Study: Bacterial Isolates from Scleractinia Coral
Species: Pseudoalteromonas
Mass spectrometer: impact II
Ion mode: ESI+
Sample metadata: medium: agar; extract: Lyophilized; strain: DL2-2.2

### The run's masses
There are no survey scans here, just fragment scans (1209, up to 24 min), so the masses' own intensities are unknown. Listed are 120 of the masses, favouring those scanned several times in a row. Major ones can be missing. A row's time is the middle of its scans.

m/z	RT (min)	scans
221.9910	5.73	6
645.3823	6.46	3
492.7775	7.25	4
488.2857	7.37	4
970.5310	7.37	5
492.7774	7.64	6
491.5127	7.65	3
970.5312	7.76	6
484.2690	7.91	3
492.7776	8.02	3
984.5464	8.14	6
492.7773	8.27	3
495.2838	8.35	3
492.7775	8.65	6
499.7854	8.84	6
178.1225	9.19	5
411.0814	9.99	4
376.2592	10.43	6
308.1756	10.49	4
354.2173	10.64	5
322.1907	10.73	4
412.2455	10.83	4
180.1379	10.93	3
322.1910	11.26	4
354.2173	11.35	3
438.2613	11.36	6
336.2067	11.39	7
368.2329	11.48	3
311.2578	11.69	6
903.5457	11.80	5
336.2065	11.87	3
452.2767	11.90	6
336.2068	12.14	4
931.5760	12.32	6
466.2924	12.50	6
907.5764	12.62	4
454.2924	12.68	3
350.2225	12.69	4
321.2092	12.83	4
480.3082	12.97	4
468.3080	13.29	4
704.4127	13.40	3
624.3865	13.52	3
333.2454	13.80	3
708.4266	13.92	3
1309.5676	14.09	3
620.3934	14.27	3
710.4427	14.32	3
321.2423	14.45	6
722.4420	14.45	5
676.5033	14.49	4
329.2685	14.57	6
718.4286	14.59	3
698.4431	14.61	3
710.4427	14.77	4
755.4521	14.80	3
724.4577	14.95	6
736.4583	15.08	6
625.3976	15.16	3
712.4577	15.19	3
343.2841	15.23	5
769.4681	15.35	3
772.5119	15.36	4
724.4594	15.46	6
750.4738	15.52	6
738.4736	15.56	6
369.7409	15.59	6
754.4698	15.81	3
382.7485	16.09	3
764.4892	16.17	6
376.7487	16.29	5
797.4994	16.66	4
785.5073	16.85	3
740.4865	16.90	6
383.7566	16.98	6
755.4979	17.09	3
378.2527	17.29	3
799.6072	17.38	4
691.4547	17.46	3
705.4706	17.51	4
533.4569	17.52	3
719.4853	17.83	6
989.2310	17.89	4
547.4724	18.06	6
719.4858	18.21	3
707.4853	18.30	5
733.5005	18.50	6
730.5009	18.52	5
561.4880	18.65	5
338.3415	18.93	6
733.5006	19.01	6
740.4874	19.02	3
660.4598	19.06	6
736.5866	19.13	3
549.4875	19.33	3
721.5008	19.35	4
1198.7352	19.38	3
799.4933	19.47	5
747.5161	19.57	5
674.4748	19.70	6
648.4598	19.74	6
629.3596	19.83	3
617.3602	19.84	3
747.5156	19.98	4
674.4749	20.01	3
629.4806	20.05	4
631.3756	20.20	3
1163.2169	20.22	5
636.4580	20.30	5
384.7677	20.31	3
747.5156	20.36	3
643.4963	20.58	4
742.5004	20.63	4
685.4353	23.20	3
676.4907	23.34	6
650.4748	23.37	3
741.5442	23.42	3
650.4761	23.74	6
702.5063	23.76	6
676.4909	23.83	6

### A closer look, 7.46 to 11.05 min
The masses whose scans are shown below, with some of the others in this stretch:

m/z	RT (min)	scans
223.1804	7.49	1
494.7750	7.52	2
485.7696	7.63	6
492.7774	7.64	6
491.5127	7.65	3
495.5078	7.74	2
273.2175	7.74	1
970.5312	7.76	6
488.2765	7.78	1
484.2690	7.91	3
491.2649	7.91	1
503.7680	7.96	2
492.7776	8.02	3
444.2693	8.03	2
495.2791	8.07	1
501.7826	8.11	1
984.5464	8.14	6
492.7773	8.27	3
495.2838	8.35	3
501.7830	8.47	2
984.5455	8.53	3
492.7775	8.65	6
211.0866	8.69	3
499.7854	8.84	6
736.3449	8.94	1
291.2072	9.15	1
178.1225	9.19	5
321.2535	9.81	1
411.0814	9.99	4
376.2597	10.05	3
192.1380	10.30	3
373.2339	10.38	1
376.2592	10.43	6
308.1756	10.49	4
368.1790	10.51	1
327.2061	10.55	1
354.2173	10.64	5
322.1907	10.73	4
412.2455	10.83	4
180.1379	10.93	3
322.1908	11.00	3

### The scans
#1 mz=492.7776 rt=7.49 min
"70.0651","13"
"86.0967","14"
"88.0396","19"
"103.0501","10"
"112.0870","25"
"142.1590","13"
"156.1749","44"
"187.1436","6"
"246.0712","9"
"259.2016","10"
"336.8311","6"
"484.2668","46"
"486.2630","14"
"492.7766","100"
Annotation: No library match. No formula scored well. Small ions: 156.1749 C10H22N+, 142.1590 C9H20N+, 112.0870 C5H10N3+, 103.0501 C3H7N2O2+, 88.0396 C3H6NO2+, 86.0967 C5H12N+, 70.0651 C4H8N+.

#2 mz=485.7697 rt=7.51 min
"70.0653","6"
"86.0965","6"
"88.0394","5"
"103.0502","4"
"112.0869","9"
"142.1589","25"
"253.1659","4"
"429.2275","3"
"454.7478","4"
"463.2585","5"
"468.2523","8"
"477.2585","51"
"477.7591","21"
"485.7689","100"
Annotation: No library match. No formula scored well. Small ions: 142.1589 C9H20N+, 112.0869 C5H10N3+, 103.0502 C3H7N2O2+, 88.0394 C3H6NO2+, 86.0965 C5H12N+, 70.0653 C4H8N+.

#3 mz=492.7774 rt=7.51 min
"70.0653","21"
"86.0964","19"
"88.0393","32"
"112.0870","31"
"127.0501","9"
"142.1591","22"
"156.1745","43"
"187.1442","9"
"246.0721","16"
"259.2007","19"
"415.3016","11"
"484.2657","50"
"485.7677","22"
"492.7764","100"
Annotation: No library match. No formula scored well. Small ions: 156.1745 C10H22N+, 142.1591 C9H20N+, 127.0501 C5H7N2O2+, 112.0870 C5H10N3+, 88.0393 C3H6NO2+, 86.0964 C5H12N+, 70.0653 C4H8N+.

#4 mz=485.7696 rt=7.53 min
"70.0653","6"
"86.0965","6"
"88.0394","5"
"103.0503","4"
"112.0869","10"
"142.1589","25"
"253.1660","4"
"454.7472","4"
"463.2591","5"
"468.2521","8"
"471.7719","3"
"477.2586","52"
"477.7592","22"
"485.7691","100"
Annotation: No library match. No formula scored well. Small ions: 142.1589 C9H20N+, 112.0869 C5H10N3+, 103.0503 C3H7N2O2+, 88.0394 C3H6NO2+, 86.0965 C5H12N+, 70.0653 C4H8N+.

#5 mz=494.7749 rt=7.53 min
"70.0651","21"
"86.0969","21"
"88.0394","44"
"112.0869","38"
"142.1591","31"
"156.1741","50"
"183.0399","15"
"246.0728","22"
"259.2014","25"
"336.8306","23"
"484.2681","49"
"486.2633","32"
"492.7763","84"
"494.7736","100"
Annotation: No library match. No formula scored well. Small ions: 156.1741 C10H22N+, 142.1591 C9H20N+, 112.0869 C5H10N3+, 88.0394 C3H6NO2+, 86.0969 C5H12N+, 70.0651 C4H8N+.

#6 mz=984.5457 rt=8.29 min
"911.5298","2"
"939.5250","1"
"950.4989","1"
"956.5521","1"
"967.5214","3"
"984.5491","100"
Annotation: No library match. No formula scored well. Neutral losses: NH3 to 967.5214, CO to 956.5521, CH3NO to 939.5250.

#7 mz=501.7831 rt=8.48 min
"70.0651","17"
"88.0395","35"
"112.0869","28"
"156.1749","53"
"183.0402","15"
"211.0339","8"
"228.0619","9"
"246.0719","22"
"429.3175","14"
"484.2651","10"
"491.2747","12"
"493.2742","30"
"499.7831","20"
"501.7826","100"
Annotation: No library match. No formula scored well. Small ions: 156.1749 C10H22N+, 112.0869 C5H10N3+, 88.0395 C3H6NO2+, 70.0651 C4H8N+.

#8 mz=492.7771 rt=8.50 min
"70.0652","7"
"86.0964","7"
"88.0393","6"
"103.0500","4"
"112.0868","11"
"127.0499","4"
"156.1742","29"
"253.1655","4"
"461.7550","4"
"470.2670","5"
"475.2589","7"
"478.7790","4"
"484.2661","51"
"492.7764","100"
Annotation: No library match. No formula scored well. Small ions: 156.1742 C10H22N+, 127.0499 C5H7N2O2+, 112.0868 C5H10N3+, 103.0500 C3H7N2O2+, 88.0393 C3H6NO2+, 86.0964 C5H12N+, 70.0652 C4H8N+.

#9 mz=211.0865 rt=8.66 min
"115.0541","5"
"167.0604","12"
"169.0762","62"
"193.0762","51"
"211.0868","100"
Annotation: [M+H]+ of C13H10N2O, probably 1-acetyl beta carboline, CC(=O)c1nccc2c1[nH]c1ccccc12. (p = 0.74).
Annotated peaks:
211.0868: C13H11N2O+ precursor
193.0762: C13H9N2+ loss of H2O
169.0762: C11H9N2+ loss of C2H2O
167.0604: C11H7N2+ loss of C2H4O
115.0541: C9H7+ loss of C4H4N2O
Ranked candidates for C13H10N2O [M+H]+:
1-acetyl beta carboline, CC(=O)c1nccc2c1[nH]c1ccccc12, p=0.74
1-(3H-benzo[e]benzimidazol-2-yl)ethanone, CC(=O)c1nc2c(ccc3ccccc32)[nH]1, p=0.05
none of these, p=0.21

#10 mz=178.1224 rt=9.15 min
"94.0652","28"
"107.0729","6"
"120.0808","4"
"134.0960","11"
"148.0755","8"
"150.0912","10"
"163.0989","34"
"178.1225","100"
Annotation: C11H16NO+; most likely C11H15NO as [M+H]+. No structure assigned. (p = 0.89).
Annotated peaks:
178.1225: C11H16NO+ precursor
163.0989: C10H13NO+•
150.0912: C9H12NO+ loss of C2H4
148.0755: C9H10NO+ loss of C2H6
134.0960: C9H12N+ loss of C2H4O
120.0808: C8H10N+ loss of C3H6O
107.0729: C7H9N+•
94.0652: C6H8N+ loss of C5H8O

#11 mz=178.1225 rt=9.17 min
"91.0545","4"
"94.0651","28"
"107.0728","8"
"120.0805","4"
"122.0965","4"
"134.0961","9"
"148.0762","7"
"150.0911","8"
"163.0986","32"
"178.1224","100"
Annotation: C11H16NO+; most likely C11H15NO as [M+H]+. No structure assigned. (p = 0.89).
Annotated peaks:
178.1224: C11H16NO+ precursor
163.0986: C10H13NO+•
150.0911: C9H12NO+ loss of C2H4
148.0762: C9H10NO+ loss of C2H6
134.0961: C9H12N+ loss of C2H4O
122.0965: C8H12N+ loss of C3H4O
120.0805: C8H10N+ loss of C3H6O
107.0728: C7H9N+•
94.0651: C6H8N+ loss of C5H8O
91.0545: C7H7+ loss of C4H9NO

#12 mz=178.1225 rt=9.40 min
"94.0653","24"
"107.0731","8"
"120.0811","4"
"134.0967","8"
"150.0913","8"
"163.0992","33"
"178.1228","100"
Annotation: C11H16NO+; most likely C11H15NO as [M+H]+. No structure assigned. (p = 0.88).
Annotated peaks:
178.1228: C11H16NO+ precursor
163.0992: C10H13NO+•
150.0913: C9H12NO+ loss of C2H4
134.0967: C9H12N+ loss of C2H4O
120.0811: C8H10N+ loss of C3H6O
107.0731: C7H9N+•
94.0653: C6H8N+ loss of C5H8O

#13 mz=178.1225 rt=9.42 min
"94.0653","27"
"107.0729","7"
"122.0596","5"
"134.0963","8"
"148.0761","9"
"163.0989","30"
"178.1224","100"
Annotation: C11H16NO+; most likely C11H15NO as [M+H]+. No structure assigned. (p = 0.88).
Annotated peaks:
178.1224: C11H16NO+ precursor
163.0989: C10H13NO+•
148.0761: C9H10NO+ loss of C2H6
134.0963: C9H12N+ loss of C2H4O
122.0596: C7H8NO+ loss of C4H8
107.0729: C7H9N+•
94.0653: C6H8N+ loss of C5H8O

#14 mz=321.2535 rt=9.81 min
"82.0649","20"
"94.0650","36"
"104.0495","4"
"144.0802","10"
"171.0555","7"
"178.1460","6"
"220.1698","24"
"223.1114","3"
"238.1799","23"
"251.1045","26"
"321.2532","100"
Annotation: Best ion formula, uncertain: C19H33N2O2+. (p = 0.53).
Annotated peaks:
321.2532: C19H33N2O2+ precursor
238.1799: C14H24NO2+ loss of C5H9N
220.1698: C14H22NO+
178.1460: C11H18N2+•
144.0802: C10H10N+
104.0495: C7H6N+
94.0650: C6H8N+
82.0649: C5H8N+

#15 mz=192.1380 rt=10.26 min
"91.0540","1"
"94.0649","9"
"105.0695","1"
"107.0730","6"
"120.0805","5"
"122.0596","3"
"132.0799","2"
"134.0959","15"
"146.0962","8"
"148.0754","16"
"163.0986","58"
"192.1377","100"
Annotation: C12H18NO+; most likely C12H17NO as [M+H]+. No structure assigned. (p = 0.84).
Annotated peaks:
192.1377: C12H18NO+ precursor
163.0986: C10H13NO+•
148.0754: C9H10NO+ loss of C3H8
146.0962: C10H12N+ loss of C2H6O
134.0959: C9H12N+ loss of C3H6O
122.0596: C7H8NO+ loss of C5H10
120.0805: C8H10N+ loss of C4H8O
94.0649: C6H8N+ loss of C6H10O
Ranked candidates for C12H17NO [M+H]+:
4-(diethylamino)-2-methylbenzaldehyde, CCN(CC)c1ccc(C=O)c(C)c1, p=0.17
none of these, p=0.83

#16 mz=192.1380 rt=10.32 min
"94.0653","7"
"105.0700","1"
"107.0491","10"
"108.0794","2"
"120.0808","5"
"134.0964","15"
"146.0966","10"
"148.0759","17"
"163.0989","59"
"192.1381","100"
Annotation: C12H18NO+; most likely C12H17NO as [M+H]+. No structure assigned. (p = 0.84).
Annotated peaks:
192.1381: C12H18NO+ precursor
163.0989: C10H13NO+•
148.0759: C9H10NO+ loss of C3H8
146.0966: C10H12N+ loss of C2H6O
134.0964: C9H12N+ loss of C3H6O
120.0808: C8H10N+ loss of C4H8O
107.0491: C7H7O+ loss of C5H11N
94.0653: C6H8N+ loss of C6H10O
Ranked candidates for C12H17NO [M+H]+:
4-(diethylamino)-2-methylbenzaldehyde, CCN(CC)c1ccc(C=O)c(C)c1, p=0.17
none of these, p=0.83

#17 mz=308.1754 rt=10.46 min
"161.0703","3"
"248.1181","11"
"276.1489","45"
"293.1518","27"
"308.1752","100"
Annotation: C19H22N3O+; most likely C19H21N3O as [M+H]+. No structure assigned. (p = 0.97).
Annotated peaks:
308.1752: C19H22N3O+ precursor
293.1518: C18H19N3O+•
276.1489: C18H18N3+ loss of CH4O
248.1181: C16H14N3+ loss of C3H8O
161.0703: C9H9N2O+
Ranked candidates for C19H21N3O [M+H]+:
COC1=CC(c2ccc[nH]2)=NC1=C(C)c1[nH]cc2c1CCCC2, p=0.06
COC1=CC(c2ccc[nH]2)=NC1=Cc1cc2c([nH]1)CCCC2C (in silico), p=0.05
COC1=CC(c2ccc[nH]2)=NC1=C(C)c1[nH]c(C)c2c1CCC2, p=0.03
COC1=CC(c2ccc[nH]2)=NC1=Cc1c[nH]c2c1CC(C)CC2, p=0.03
none of these, p=0.83

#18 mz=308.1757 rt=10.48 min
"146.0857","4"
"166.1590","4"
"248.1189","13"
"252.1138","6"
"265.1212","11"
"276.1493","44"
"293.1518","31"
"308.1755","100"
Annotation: C19H22N3O+; most likely C19H21N3O as [M+H]+. No structure assigned. (p = 0.97).
Annotated peaks:
308.1755: C19H22N3O+ precursor
293.1518: C18H19N3O+•
276.1493: C18H18N3+ loss of CH4O
265.1212: C16H15N3O+•
252.1138: C15H14N3O+ loss of C4H8
248.1189: C16H14N3+ loss of C3H8O
Ranked candidates for C19H21N3O [M+H]+:
COC1=CC(c2ccc[nH]2)=NC1=C(C)c1[nH]cc2c1CCCC2, p=0.06
COC1=CC(c2ccc[nH]2)=NC1=Cc1cc2c([nH]1)CCCC2C (in silico), p=0.05
COC1=CC(c2ccc[nH]2)=NC1=C(C)c1[nH]c(C)c2c1CCC2, p=0.03
COC1=CC(c2ccc[nH]2)=NC1=Cc1c[nH]c2c1CC(C)CC2, p=0.03
none of these, p=0.83

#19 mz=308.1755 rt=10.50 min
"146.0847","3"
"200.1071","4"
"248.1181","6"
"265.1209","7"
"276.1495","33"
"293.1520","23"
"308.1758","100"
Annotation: C19H22N3O+; most likely C19H21N3O as [M+H]+. No structure assigned. (p = 0.97).
Annotated peaks:
308.1758: C19H22N3O+ precursor
293.1520: C18H19N3O+•
276.1495: C18H18N3+ loss of CH4O
265.1209: C16H15N3O+•
248.1181: C16H14N3+ loss of C3H8O
200.1071: C13H14NO+
Ranked candidates for C19H21N3O [M+H]+:
COC1=CC(c2ccc[nH]2)=NC1=C(C)c1[nH]cc2c1CCCC2, p=0.06
COC1=CC(c2ccc[nH]2)=NC1=Cc1cc2c([nH]1)CCCC2C (in silico), p=0.05
COC1=CC(c2ccc[nH]2)=NC1=C(C)c1[nH]c(C)c2c1CCC2, p=0.03
COC1=CC(c2ccc[nH]2)=NC1=Cc1c[nH]c2c1CC(C)CC2, p=0.03
none of these, p=0.83

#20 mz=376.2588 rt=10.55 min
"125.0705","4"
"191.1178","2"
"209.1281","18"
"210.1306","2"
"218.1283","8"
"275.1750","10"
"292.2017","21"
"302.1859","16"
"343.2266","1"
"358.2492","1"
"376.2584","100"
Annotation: Tentatively CC(C)(C)C(=O)Nc1cc(NC(=O)C(C)(C)C)cc(NC(=O)C(C)(C)C)c1 (C21H33N3O3, [M+H]+). (p = 0.69). Likely class: Benzene and substituted derivatives.
Annotated peaks:
376.2584: C21H34N3O3+ precursor
302.1859: C17H24N3O2+ loss of C4H10O
292.2017: C16H26N3O2+ loss of C5H8O
275.1750: C16H23N2O2+
218.1283: C12H16N3O+
209.1281: C11H17N2O2+
191.1178: C11H15N2O+
125.0705: C6H9N2O+
Ranked candidates for C21H33N3O3 [M+H]+:
CC(C)(C)C(=O)Nc1cc(NC(=O)C(C)(C)C)cc(NC(=O)C(C)(C)C)c1, p=0.69
none of these, p=0.31

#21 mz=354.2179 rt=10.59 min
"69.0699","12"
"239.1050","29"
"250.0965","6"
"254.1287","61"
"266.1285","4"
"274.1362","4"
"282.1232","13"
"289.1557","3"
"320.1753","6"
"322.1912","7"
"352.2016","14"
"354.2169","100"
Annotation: C21H28N3O2+; most likely C21H27N3O2 as [M+H]+. No structure assigned. (p = 0.94).
Annotated peaks:
354.2169: C21H28N3O2+ precursor
322.1912: C20H24N3O+ loss of CH4O
320.1753: C20H22N3O+
282.1232: C16H16N3O2+ loss of C5H12
266.1285: C16H16N3O+ loss of C5H12O
254.1287: C15H16N3O+
239.1050: C14H13N3O+•
69.0699: C5H9+

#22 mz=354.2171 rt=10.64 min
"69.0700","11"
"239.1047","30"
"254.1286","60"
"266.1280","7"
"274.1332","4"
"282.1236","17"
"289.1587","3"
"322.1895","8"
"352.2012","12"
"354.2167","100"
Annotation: C21H28N3O2+; most likely C21H27N3O2 as [M+H]+. No structure assigned. (p = 0.93).
Annotated peaks:
354.2167: C21H28N3O2+ precursor
282.1236: C16H16N3O2+ loss of C5H12
274.1332: C18H16N3+
266.1280: C16H16N3O+ loss of C5H12O
254.1286: C15H16N3O+
239.1047: C14H13N3O+•
69.0700: C5H9+

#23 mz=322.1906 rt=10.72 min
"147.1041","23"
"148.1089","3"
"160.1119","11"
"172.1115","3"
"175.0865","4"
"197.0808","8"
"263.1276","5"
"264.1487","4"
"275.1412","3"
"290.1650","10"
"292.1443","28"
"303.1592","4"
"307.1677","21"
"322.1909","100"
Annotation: C20H23N3O, [M+H]+: Cycloprodigiosin or an isomer (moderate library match). COC1=CC(c2ccc[nH]2)=NC1=Cc1[nH]c(C)c2c1C(C)CCC2.
Annotated peaks:
322.1909: C20H24N3O+ precursor
307.1677: C19H21N3O+•
292.1443: C18H18N3O+ loss of C2H6
290.1650: C19H20N3+ loss of CH4O
275.1412: C18H17N3+•
264.1487: C17H18N3+ loss of C3H6O
175.0865: C10H11N2O+
172.1115: C12H14N+
160.1119: C11H14N+
147.1041: C10H13N+•

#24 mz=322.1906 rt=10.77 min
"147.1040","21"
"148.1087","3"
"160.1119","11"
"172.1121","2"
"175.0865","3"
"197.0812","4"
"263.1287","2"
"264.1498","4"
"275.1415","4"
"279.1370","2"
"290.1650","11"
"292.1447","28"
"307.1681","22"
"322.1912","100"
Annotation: C20H23N3O, [M+H]+: Cycloprodigiosin or an isomer (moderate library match). C1=C(OC)C(=Cc2[nH]c(C)c3c2C(C)CCC3)N=C1c1ccc[nH]1.
Annotated peaks:
322.1912: C20H24N3O+ precursor
307.1681: C19H21N3O+•
292.1447: C18H18N3O+ loss of C2H6
290.1650: C19H20N3+ loss of CH4O
275.1415: C18H17N3+•
264.1498: C17H18N3+ loss of C3H6O
175.0865: C10H11N2O+
172.1121: C12H14N+
160.1119: C11H14N+
147.1040: C10H13N+•

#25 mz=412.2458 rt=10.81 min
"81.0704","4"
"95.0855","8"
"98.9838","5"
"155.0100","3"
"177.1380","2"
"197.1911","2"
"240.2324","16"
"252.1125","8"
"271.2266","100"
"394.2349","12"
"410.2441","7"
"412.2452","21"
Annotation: Lipid: LPE 13:0 (C18H38NO7P, [M+H]+).
Annotated peaks:
412.2452: C18H39NO7P+ precursor
394.2349: C18H37NO6P+ loss of H2O
271.2266: C16H31O3+
240.2324: C15H30NO+
98.9838: H4O4P+
95.0855: C7H11+

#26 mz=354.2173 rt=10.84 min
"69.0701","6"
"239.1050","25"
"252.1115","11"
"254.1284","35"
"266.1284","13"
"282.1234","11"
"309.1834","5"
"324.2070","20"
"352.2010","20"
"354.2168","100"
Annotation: C21H28N3O2+; most likely C21H27N3O2 as [M+H]+. No structure assigned. (p = 0.97).
Annotated peaks:
354.2168: C21H28N3O2+ precursor
324.2070: C20H26N3O+ loss of CH2O
309.1834: C19H23N3O+•
282.1234: C16H16N3O2+ loss of C5H12
266.1284: C16H16N3O+ loss of C5H12O
254.1284: C15H16N3O+
239.1050: C14H13N3O+•
69.0701: C5H9+

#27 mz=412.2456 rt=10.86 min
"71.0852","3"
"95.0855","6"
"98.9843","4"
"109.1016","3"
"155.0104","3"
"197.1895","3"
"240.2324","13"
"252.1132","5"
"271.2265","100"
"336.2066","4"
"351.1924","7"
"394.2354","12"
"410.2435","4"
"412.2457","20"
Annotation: Fragments are those of a lysophosphatidylethanolamine. Mass fits LPE 13:0, C18H38NO7P, as [M+H]+.
Annotated peaks:
394.2354: C18H37NO6P+ loss of H2O
351.1924: C16H32O6P+ loss of C2H7NO
271.2265: C16H31O3+
240.2324: C15H30NO+
95.0855: C7H11+

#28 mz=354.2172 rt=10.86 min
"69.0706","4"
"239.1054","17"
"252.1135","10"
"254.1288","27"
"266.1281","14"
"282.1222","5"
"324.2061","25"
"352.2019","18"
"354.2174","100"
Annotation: C21H28N3O2+; most likely C21H27N3O2 as [M+H]+. No structure assigned. (p = 0.97).
Annotated peaks:
354.2174: C21H28N3O2+ precursor
324.2061: C20H26N3O+ loss of CH2O
266.1281: C16H16N3O+ loss of C5H12O
254.1288: C15H16N3O+
252.1135: C15H14N3O+
239.1054: C14H13N3O+•
69.0706: C5H9+

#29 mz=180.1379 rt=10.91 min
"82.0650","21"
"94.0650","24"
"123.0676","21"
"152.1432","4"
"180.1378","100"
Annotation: Ion formula C11H18NO+; adduct and structure open. (p = 1.00).
Annotated peaks:
180.1378: C11H18NO+ precursor
152.1432: C10H18N+ loss of CO
123.0676: C7H9NO+•
94.0650: C6H8N+ loss of C5H10O
82.0650: C5H8N+ loss of C6H10O

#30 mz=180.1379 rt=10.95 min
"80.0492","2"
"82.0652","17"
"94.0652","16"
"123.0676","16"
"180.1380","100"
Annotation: Ion formula C11H18NO+; adduct and structure open. (p = 1.00).
Annotated peaks:
180.1380: C11H18NO+ precursor
123.0676: C7H9NO+•
94.0652: C6H8N+ loss of C5H10O
82.0652: C5H8N+ loss of C6H10O
80.0492: C5H6N+

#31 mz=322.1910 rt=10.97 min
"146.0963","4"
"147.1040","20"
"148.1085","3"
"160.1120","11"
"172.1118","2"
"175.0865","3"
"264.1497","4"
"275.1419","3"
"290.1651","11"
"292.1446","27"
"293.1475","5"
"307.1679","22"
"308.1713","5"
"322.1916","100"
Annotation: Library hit: Cycloprodigiosin; C20H23N3O; [M+H]+; C1CCc2c(C)[nH]c(C=C3N=C(c4ccc[nH]4)C=C3OC)c2C1C.
Annotated peaks:
322.1916: C20H24N3O+ precursor
307.1679: C19H21N3O+•
292.1446: C18H18N3O+ loss of C2H6
290.1651: C19H20N3+ loss of CH4O
264.1497: C17H18N3+ loss of C3H6O
175.0865: C10H11N2O+ from *C=C1N=C(c2ccc[nH]2)C=C1OC
172.1118: C12H14N+
160.1120: C11H14N+
147.1040: C10H13N+•
146.0963: C10H12N+

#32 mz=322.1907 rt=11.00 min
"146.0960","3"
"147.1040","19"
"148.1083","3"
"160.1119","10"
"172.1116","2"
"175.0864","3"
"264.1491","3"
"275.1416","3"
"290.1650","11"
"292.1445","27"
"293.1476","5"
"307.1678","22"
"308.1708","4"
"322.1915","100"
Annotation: [M+H]+ of Cycloprodigiosin (C20H23N3O); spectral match. COC1=CC(c2ccc[nH]2)=NC1=Cc1[nH]c(C)c2c1C(C)CCC2.
Annotated peaks:
322.1915: C20H24N3O+ precursor
307.1678: C19H21N3O+•
292.1445: C18H18N3O+ loss of C2H6
290.1650: C19H20N3+ loss of CH4O
275.1416: C18H17N3+•
264.1491: C17H18N3+ loss of C3H6O
175.0864: C10H11N2O+ from *C=C1N=C(c2ccc[nH]2)C=C1OC
172.1116: C12H14N+
160.1119: C11H14N+
147.1040: C10H13N+•
146.0960: C10H12N+

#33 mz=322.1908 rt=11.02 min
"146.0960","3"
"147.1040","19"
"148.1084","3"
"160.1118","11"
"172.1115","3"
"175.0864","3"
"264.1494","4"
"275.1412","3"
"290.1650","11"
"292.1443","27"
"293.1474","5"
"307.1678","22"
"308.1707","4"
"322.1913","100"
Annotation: Neutral formula C20H23N3O ([M+H]+); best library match Cycloprodigiosin, SMILES COC1=CC(c2ccc[nH]2)=NC1=Cc1[nH]c(C)c2c1C(C)CCC2. A positional isomer or stereoisomer could give the same spectrum.
Annotated peaks:
322.1913: C20H24N3O+ precursor
307.1678: C19H21N3O+•
292.1443: C18H18N3O+ loss of C2H6
290.1650: C19H20N3+ loss of CH4O
275.1412: C18H17N3+•
264.1494: C17H18N3+ loss of C3H6O
175.0864: C10H11N2O+ from *C=C1N=C(c2ccc[nH]2)C=C1OC
172.1115: C12H14N+
160.1118: C11H14N+
147.1040: C10H13N+•
146.0960: C10H12N+

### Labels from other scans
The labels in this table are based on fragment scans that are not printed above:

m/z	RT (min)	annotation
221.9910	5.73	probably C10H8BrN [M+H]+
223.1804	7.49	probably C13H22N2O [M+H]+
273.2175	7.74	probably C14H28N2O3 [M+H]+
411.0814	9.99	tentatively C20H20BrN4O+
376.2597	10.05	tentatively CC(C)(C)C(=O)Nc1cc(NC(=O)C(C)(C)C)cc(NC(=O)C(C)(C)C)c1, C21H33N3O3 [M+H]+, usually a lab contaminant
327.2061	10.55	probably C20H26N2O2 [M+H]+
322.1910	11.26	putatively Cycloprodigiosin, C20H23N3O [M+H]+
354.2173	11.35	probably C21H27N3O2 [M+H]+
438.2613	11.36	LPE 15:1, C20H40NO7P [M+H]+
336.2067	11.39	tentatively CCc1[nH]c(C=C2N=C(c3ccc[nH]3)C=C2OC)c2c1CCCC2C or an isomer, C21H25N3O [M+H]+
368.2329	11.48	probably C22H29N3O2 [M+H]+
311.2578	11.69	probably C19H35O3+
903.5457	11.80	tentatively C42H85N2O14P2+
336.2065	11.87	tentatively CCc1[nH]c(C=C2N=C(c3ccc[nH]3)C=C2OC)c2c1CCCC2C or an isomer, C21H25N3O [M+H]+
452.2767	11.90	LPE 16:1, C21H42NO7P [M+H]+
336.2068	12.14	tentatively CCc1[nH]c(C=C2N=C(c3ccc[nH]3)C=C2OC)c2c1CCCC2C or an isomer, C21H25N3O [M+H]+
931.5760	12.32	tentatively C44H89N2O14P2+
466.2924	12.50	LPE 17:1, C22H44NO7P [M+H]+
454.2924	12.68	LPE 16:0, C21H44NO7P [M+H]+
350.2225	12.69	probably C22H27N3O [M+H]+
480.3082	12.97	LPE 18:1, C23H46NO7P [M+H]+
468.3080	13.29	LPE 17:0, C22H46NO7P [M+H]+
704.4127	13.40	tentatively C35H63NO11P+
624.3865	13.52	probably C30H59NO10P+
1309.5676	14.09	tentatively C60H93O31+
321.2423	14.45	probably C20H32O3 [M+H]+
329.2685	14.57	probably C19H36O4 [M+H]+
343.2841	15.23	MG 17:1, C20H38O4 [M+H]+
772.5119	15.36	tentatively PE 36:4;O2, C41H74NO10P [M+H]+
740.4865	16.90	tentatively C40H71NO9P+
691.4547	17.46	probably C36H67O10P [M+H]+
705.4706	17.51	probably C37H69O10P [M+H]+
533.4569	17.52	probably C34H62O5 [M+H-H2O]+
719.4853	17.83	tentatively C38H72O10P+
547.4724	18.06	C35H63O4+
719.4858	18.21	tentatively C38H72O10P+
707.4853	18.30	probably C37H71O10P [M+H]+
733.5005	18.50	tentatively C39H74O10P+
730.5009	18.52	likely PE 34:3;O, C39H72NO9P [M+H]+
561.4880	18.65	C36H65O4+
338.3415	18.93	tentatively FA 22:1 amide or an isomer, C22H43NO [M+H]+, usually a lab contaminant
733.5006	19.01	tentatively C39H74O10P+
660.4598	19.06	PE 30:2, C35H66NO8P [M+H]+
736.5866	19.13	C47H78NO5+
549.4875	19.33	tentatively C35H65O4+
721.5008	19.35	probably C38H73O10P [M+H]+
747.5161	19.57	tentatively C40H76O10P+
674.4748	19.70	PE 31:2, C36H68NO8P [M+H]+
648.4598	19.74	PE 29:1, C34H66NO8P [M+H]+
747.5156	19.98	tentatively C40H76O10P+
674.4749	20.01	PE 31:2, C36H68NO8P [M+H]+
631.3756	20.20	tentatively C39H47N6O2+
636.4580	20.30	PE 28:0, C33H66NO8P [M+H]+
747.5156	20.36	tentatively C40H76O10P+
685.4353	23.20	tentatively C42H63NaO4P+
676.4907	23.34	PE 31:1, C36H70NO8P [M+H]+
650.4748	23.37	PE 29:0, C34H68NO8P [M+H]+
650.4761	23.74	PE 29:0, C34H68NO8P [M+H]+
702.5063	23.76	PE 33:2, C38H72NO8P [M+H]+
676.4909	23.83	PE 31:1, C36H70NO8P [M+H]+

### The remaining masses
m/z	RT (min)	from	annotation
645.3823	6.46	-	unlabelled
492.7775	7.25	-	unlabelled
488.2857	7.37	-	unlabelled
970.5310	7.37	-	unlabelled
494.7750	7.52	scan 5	unlabelled
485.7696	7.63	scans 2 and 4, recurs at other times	unlabelled (perhaps background, or a peak's tail)
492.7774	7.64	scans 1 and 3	unlabelled
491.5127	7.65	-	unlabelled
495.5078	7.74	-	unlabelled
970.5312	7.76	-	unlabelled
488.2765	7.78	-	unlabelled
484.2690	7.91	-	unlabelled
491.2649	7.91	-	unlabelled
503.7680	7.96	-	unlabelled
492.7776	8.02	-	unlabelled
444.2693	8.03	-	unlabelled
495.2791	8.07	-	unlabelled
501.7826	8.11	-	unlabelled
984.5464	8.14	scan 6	unlabelled
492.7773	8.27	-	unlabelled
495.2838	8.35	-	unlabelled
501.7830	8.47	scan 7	unlabelled
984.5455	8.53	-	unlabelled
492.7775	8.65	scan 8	unlabelled
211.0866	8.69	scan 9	likely 1-acetyl beta carboline, C13H10N2O [M+H]+
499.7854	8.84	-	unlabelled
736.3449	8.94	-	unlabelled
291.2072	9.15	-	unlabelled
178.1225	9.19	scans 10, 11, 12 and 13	probably C11H15NO [M+H]+
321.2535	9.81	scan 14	tentatively C19H33N2O2+
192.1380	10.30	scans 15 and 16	probably C12H17NO [M+H]+
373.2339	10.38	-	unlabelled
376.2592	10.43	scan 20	tentatively CC(C)(C)C(=O)Nc1cc(NC(=O)C(C)(C)C)cc(NC(=O)C(C)(C)C)c1, C21H33N3O3 [M+H]+, usually a lab contaminant
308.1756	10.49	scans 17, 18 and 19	probably C19H21N3O [M+H]+
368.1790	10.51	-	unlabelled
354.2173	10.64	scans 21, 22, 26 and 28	probably C21H27N3O2 [M+H]+
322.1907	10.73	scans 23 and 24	tentatively Cycloprodigiosin or an isomer, C20H23N3O [M+H]+
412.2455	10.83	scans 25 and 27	LPE 13:0, C18H38NO7P [M+H]+
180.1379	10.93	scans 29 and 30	C11H18NO+
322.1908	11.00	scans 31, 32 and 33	putatively Cycloprodigiosin, C20H23N3O [M+H]+
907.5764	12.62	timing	probably [2M+H]+ of the molecule that gives 454.2924 (LPE 16:0)
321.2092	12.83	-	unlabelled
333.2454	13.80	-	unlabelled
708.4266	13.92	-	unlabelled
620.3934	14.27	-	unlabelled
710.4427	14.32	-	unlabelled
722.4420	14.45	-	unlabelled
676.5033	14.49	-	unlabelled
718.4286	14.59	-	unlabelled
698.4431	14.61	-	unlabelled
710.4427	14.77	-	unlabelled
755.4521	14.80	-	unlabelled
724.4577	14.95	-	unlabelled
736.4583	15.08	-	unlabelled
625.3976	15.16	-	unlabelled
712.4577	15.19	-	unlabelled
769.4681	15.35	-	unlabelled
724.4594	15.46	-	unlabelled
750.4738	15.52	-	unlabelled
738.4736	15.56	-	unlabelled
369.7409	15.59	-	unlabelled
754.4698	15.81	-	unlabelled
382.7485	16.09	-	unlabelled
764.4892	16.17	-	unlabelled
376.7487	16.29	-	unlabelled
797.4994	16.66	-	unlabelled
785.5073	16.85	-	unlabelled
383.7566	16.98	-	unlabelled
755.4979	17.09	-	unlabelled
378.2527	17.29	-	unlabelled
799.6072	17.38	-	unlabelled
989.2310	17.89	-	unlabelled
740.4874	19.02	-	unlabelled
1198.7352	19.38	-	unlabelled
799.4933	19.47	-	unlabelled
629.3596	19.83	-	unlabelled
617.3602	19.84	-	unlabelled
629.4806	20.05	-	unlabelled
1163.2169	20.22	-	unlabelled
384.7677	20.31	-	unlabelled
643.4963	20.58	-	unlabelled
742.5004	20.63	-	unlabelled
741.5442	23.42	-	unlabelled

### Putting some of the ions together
- At 12.68 min, 2 masses probably come from one molecule, LPE 16:0 (C21H44NO7P): 454.2924 [M+H]+ and 907.5764 [2M+H]+.